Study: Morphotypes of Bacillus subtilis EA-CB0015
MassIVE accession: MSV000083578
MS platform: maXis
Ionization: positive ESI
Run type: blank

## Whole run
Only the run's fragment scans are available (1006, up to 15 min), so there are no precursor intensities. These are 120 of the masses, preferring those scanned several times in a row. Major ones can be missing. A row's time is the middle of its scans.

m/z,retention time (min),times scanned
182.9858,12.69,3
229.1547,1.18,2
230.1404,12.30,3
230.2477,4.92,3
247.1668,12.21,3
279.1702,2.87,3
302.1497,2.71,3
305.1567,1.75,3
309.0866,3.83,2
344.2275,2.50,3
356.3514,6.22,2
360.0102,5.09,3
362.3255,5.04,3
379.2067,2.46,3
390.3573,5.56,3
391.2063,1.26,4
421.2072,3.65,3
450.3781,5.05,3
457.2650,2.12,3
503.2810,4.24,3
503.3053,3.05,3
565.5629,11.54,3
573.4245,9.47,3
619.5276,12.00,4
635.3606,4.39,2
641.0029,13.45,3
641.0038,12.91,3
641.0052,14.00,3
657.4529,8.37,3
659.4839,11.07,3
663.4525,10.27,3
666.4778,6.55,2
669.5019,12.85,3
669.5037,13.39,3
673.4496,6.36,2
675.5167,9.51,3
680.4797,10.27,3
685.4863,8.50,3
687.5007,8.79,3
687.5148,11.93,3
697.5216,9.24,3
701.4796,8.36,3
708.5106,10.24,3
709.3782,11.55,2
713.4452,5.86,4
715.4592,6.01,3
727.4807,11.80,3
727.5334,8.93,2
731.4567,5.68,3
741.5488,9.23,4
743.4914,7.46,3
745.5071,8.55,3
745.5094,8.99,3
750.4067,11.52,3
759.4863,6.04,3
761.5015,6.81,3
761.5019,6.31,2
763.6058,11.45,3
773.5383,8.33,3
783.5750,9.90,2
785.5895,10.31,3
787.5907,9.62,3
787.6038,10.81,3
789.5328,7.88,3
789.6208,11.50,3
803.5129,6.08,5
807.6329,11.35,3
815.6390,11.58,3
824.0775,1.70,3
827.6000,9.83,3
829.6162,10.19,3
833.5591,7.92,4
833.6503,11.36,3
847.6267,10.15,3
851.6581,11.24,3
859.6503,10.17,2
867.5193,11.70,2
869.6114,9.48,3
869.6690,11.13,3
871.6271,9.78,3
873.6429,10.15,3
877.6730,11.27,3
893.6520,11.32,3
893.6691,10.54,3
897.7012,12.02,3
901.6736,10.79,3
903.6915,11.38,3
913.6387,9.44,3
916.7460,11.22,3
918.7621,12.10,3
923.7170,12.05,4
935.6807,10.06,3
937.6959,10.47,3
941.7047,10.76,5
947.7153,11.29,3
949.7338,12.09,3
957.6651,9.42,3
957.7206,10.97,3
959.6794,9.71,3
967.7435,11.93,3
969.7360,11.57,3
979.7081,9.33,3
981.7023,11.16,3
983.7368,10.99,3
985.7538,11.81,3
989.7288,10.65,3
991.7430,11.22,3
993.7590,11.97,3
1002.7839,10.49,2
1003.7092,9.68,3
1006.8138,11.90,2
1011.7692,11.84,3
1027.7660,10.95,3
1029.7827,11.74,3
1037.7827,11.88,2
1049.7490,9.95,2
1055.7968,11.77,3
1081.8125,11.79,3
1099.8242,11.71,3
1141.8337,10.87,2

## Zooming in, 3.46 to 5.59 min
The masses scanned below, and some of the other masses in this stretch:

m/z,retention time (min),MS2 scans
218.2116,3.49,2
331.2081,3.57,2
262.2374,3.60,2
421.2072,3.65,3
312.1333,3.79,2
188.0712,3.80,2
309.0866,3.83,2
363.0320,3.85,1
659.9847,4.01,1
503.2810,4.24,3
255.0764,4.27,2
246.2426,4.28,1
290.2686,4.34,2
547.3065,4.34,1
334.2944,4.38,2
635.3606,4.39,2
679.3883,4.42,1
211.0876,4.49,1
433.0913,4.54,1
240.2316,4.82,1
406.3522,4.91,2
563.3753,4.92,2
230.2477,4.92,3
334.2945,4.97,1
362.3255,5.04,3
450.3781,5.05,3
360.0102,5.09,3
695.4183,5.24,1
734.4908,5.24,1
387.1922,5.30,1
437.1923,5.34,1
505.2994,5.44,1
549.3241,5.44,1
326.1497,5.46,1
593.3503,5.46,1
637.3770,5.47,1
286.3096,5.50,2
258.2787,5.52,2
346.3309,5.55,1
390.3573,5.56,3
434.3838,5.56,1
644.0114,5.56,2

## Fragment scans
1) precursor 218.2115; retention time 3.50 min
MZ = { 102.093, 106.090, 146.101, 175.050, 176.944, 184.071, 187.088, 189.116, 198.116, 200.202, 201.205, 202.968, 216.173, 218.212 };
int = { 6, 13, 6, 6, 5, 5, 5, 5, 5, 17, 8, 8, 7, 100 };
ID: Composition C12H28NO2+; not identified further.

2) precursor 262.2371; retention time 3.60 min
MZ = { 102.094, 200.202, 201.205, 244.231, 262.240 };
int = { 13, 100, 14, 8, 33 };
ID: Ranked ion formulas (unconfirmed): C14H32NO3+, score 0.28.

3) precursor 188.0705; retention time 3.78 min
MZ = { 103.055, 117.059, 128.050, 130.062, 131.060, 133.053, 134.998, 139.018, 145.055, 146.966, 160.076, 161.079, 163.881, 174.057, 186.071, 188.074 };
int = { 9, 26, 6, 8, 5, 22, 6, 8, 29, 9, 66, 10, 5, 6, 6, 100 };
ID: Precursor loses CO to 160.076. Low-mass fragments fit 128.050 C9H6N+, 103.055 C8H7+.

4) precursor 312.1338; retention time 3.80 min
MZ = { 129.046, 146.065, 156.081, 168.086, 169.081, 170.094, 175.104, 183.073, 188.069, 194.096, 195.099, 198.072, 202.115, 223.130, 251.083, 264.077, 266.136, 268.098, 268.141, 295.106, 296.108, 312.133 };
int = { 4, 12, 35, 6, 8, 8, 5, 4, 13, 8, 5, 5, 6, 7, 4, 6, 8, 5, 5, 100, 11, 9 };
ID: Likely formula C17H17N3O3 ([M+H]+, ion C17H18N3O3+). (p = 0.78).
Annotated peaks:
- m/z 129.046 C8H5N2+
- m/z 156.081 C11H10N+
- m/z 170.094 C7H12N3O2+
- m/z 194.096 C14H12N+
- m/z 251.083 C15H11N2O2+ (loss of C2H7NO)
- m/z 264.077 C15H10N3O2+
- m/z 268.098 C16H14NO3+ (loss of CH4N2)
- m/z 295.106 C17H15N2O3+ (loss of NH3)
- m/z 312.133 C17H18N3O3+ (precursor)

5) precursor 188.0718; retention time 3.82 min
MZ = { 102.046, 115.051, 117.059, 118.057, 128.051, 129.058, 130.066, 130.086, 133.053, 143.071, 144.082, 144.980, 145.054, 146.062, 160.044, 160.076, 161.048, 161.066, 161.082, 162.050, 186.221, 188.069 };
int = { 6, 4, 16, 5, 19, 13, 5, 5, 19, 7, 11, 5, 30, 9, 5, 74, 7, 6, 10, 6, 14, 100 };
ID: Precursor loses C2H2O to 146.062, CO2 to 144.082, C2H4O2 to 128.051. Low-mass fragments fit 144.082 C10H10N+, 130.066 C9H8N+, 128.051 C9H6N+.

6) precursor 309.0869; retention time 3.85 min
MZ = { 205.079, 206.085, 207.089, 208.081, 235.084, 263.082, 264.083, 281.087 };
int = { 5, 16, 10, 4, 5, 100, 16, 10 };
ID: Likely Flazin, O=C(O)c1cc2c([nH]c3ccccc32)c(-c2ccc(CO)o2)n1 (C17H12N2O4, [M+H]+). (p = 0.79).
Chance of each structure for C17H12N2O4 [M+H]+:
- Flazin, O=C(O)c1cc2c([nH]c3ccccc32)c(-c2ccc(CO)o2)n1 0.79
- not listed 0.21
Annotated peaks:
- m/z 263.082 C16H11N2O2+ (loss of CH2O2)

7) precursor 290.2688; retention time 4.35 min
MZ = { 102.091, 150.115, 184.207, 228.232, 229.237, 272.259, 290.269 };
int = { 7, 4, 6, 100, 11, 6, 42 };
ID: Best ion formula, uncertain: C16H36NO3+. A better scan would help confirm this. (p = 0.71).
Annotated peaks:
- m/z 102.091 C5H12NO+
- m/z 184.207 C12H26N+
- m/z 228.232 C14H30NO+ (loss of C2H6O2)
- m/z 272.259 C16H34NO2+ (loss of H2O)
- m/z 290.269 C16H36NO3+ (precursor)

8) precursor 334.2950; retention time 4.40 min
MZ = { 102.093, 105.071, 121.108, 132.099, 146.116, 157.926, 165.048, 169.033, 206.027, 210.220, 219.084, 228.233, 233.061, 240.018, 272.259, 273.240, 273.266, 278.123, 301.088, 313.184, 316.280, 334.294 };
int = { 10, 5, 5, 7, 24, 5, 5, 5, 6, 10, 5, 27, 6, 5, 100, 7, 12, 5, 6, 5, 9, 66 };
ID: Low-mass fragments fit 105.071 C8H9+. Ranked ion formulas (unconfirmed): C18H40NO4+, score 0.12.

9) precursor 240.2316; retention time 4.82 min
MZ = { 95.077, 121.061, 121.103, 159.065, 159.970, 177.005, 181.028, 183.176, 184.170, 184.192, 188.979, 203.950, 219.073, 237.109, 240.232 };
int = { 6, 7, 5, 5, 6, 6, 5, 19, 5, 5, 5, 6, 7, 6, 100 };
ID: Best ion formula, uncertain: C15H30NO+.

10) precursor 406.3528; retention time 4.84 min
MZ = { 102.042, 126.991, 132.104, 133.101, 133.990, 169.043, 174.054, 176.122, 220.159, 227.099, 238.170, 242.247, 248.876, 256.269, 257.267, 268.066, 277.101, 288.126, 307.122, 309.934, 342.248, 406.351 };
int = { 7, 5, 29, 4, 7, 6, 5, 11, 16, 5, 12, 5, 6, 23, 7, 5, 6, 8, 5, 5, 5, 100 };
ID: Composition C22H48NO5+; not identified further. A better scan would help confirm this.

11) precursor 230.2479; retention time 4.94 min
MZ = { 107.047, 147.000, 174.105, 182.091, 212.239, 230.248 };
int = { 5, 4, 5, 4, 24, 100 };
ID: Likely formula C14H31NO ([M+H]+, ion C14H32NO+). (p = 0.83).
Chance of each structure for C14H31NO [M+H]+:
- 14-aminotetradecan-1-ol, NCCCCCCCCCCCCCCO 0.28
- 12-(dimethylamino)dodecan-6-ol, CCCCCC(O)CCCCCCN(C)C 0.09
- not listed 0.63
Annotated peaks:
- m/z 212.239 C14H30N+ (loss of H2O)
- m/z 230.248 C14H32NO+ (precursor)

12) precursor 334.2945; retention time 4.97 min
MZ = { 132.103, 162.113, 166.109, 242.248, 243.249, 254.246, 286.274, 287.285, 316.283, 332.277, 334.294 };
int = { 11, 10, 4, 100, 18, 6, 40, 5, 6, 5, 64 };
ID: Likely formula C18H39NO4 ([M+H]+, ion C18H40NO4+). (p = 0.83).
Chance of each structure for C18H39NO4 [M+H]+:
- CCCCCCCCCCCC[N+]([O-])(CCO)CCOCCO (in silico) 0.12
- 3-[2,3-dihydroxypropyl(dodecyl)amino]propane-1,2-diol, CCCCCCCCCCCCN(CC(O)CO)CC(O)CO 0.12
- not listed 0.76
Annotated peaks:
- m/z 132.103 C6H14NO2+
- m/z 162.113 C7H16NO3+
- m/z 166.109 C6H16NO4+
- m/z 242.248 C15H32NO+ (loss of C3H8O3)
- m/z 254.246 C16H32NO+
- m/z 286.274 C17H36NO2+ (loss of CH4O2)
- m/z 316.283 C18H38NO3+ (loss of H2O)
- m/z 334.294 C18H40NO4+ (precursor)

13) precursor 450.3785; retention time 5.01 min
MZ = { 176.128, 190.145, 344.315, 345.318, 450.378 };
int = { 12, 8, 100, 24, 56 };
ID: Tentatively CCCCCCCCCCCCN(CCOCCOCCO)CCOCCOCCO or a related isomer (C24H51NO6, [M+H]+). (p = 0.68).
Annotated peaks:
- m/z 176.128 C8H18NO3+
- m/z 190.145 C9H20NO3+
- m/z 344.315 C20H42NO3+
- m/z 450.378 C24H52NO6+ (precursor)

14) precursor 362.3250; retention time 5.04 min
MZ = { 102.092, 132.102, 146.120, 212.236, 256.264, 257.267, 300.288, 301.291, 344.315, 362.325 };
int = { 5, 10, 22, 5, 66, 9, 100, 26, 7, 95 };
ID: Likely formula C20H43NO4 ([M+H]+, ion C20H44NO4+). (p = 0.82). Class: Organonitrogen compounds.
Chance of each structure for C20H43NO4 [M+H]+:
- CCCCCCCCCCCCN(CCOCCO)CCOCCO 0.36
- not listed 0.64
Annotated peaks:
- m/z 102.092 C5H12NO+
- m/z 132.102 C6H14NO2+
- m/z 212.236 C14H30N+
- m/z 256.264 C16H34NO+
- m/z 300.288 C18H38NO2+ (loss of C2H6O2)
- m/z 344.315 C20H42NO3+ (loss of H2O)
- m/z 362.325 C20H44NO4+ (precursor)

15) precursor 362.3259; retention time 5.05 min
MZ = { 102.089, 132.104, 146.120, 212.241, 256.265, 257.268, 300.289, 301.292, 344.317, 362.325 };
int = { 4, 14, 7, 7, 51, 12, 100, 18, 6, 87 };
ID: Best ion formula, uncertain: C20H44NO4+. A better scan would help confirm this. (p = 0.78).
Annotated peaks:
- m/z 256.265 C16H34NO+
- m/z 300.289 C18H38NO2+ (loss of C2H6O2)
- m/z 344.317 C20H42NO3+ (loss of H2O)
- m/z 362.325 C20H44NO4+ (precursor)

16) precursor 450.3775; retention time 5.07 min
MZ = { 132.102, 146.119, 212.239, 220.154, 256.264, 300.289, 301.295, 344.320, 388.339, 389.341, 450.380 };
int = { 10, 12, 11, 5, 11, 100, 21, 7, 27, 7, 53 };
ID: Likely formula C24H51NO6 ([M+H]+, ion C24H52NO6+). (p = 0.84).
Chance of each structure for C24H51NO6 [M+H]+:
- CCCCCCCCCCCCN(CCOCCO)CCOCCOCCOCCO (in silico) 0.16
- CCCCCCCCCCCCN(CCOCCOCCO)CCOCCOCCO 0.08
- not listed 0.76
Annotated peaks:
- m/z 132.102 C6H14NO2+
- m/z 146.119 C7H16NO2+
- m/z 212.239 C14H30N+
- m/z 220.154 C10H22NO4+
- m/z 256.264 C16H34NO+
- m/z 300.289 C18H38NO2+
- m/z 344.320 C20H42NO3+
- m/z 450.380 C24H52NO6+ (precursor)

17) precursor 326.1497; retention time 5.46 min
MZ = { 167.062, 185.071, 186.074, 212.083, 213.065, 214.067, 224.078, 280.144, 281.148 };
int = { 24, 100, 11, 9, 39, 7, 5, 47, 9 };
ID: Tentatively CC(C)CC(NC(=O)c1cc2c(cn1)[nH]c1ccccc12)C(=O)O or a related isomer (C18H19N3O3, [M+H]+). (p = 0.50). Class: Carboxylic acids and derivatives.
Annotated peaks:
- m/z 167.062 C11H7N2+
- m/z 185.071 C11H9N2O+
- m/z 212.083 C12H10N3O+
- m/z 213.065 C12H9N2O2+
- m/z 280.144 C17H18N3O+ (loss of CH2O2)

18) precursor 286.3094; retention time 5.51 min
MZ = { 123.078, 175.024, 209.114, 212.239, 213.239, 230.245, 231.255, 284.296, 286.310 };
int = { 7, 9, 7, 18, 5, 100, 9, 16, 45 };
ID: Composition C18H40NO+; not identified further. A better scan would help confirm this. Much of the strong signal is not assigned to this ion.

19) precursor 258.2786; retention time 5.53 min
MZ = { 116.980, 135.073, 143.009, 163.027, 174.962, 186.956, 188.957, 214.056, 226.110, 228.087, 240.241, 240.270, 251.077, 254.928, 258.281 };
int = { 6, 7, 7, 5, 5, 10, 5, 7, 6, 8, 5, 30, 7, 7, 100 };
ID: Best ion formula, uncertain: C16H36NO+.

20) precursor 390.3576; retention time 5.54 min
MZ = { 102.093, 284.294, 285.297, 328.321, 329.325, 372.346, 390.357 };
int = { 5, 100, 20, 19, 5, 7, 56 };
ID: Tentatively CCCCCCCCCCCCCCN(CCOCCO)CCOCCO or a related isomer (C22H47NO4, [M+H]+). (p = 0.51).
Annotated peaks:
- m/z 102.093 C5H12NO+
- m/z 284.294 C18H38NO+
- m/z 328.321 C20H42NO2+ (loss of C2H6O2)
- m/z 372.346 C22H46NO3+ (loss of H2O)
- m/z 390.357 C22H48NO4+ (precursor)

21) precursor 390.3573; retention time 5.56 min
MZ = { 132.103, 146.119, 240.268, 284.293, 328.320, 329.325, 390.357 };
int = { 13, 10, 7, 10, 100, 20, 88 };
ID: [M+H]+ of C22H47NO4; probably CCCCCCCCCCCCCCN(CCOCCO)CCOCCO or a near isomer. (p = 0.73).
Annotated peaks:
- m/z 132.103 C6H14NO2+
- m/z 146.119 C7H16NO2+
- m/z 240.268 C16H34N+
- m/z 284.293 C18H38NO+
- m/z 328.320 C20H42NO2+ (loss of C2H6O2)
- m/z 390.357 C22H48NO4+ (precursor)

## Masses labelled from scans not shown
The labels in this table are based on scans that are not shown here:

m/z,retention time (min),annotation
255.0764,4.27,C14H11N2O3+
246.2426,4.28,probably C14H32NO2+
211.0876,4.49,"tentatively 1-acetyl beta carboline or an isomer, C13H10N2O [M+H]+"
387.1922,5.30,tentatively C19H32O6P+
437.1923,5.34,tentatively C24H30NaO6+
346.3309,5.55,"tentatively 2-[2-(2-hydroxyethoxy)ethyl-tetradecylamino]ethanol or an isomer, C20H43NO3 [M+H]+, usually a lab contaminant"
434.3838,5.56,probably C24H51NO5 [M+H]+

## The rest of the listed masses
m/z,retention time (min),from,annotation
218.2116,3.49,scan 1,probably C12H28NO2+
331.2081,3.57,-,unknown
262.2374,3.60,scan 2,unknown
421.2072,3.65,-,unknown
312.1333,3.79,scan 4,probably C17H17N3O3 [M+H]+
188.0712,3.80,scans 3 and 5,unknown
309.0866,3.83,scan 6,"likely Flazin, C17H12N2O4 [M+H]+"
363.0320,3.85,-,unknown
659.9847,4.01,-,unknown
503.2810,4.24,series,"probably an ethoxylated polymer, one of a series 44.026 Da apart in neutral mass"
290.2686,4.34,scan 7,tentatively C16H36NO3+
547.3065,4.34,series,"probably an ethoxylated polymer, one of a series 44.026 Da apart in neutral mass"
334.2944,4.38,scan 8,unknown
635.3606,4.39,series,"probably an ethoxylated polymer, one of a series 44.026 Da apart in neutral mass"
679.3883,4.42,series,"probably an ethoxylated polymer, one of a series 44.026 Da apart in neutral mass"
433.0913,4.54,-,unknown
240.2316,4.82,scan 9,tentatively C15H30NO+
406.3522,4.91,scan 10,probably C22H48NO5+
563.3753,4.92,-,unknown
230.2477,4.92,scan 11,probably C14H31NO [M+H]+
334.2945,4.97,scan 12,probably C18H39NO4 [M+H]+
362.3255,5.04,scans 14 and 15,probably C20H43NO4 [M+H]+
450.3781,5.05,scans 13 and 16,"tentatively CCCCCCCCCCCCN(CCOCCOCCO)CCOCCOCCO or an isomer, C24H51NO6 [M+H]+, usually a lab contaminant"
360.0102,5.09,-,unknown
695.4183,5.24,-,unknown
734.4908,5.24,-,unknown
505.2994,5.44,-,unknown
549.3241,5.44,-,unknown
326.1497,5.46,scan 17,"tentatively CC(C)CC(NC(=O)c1cc2c(cn1)[nH]c1ccccc12)C(=O)O or an isomer, C18H19N3O3 [M+H]+"
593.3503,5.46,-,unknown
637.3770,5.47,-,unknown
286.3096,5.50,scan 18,probably C18H40NO+ (the spectrum may be mixed)
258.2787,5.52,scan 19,tentatively C16H36NO+
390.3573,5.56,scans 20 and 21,"likely CCCCCCCCCCCCCCN(CCOCCO)CCOCCO or an isomer, C22H47NO4 [M+H]+, usually a lab contaminant"
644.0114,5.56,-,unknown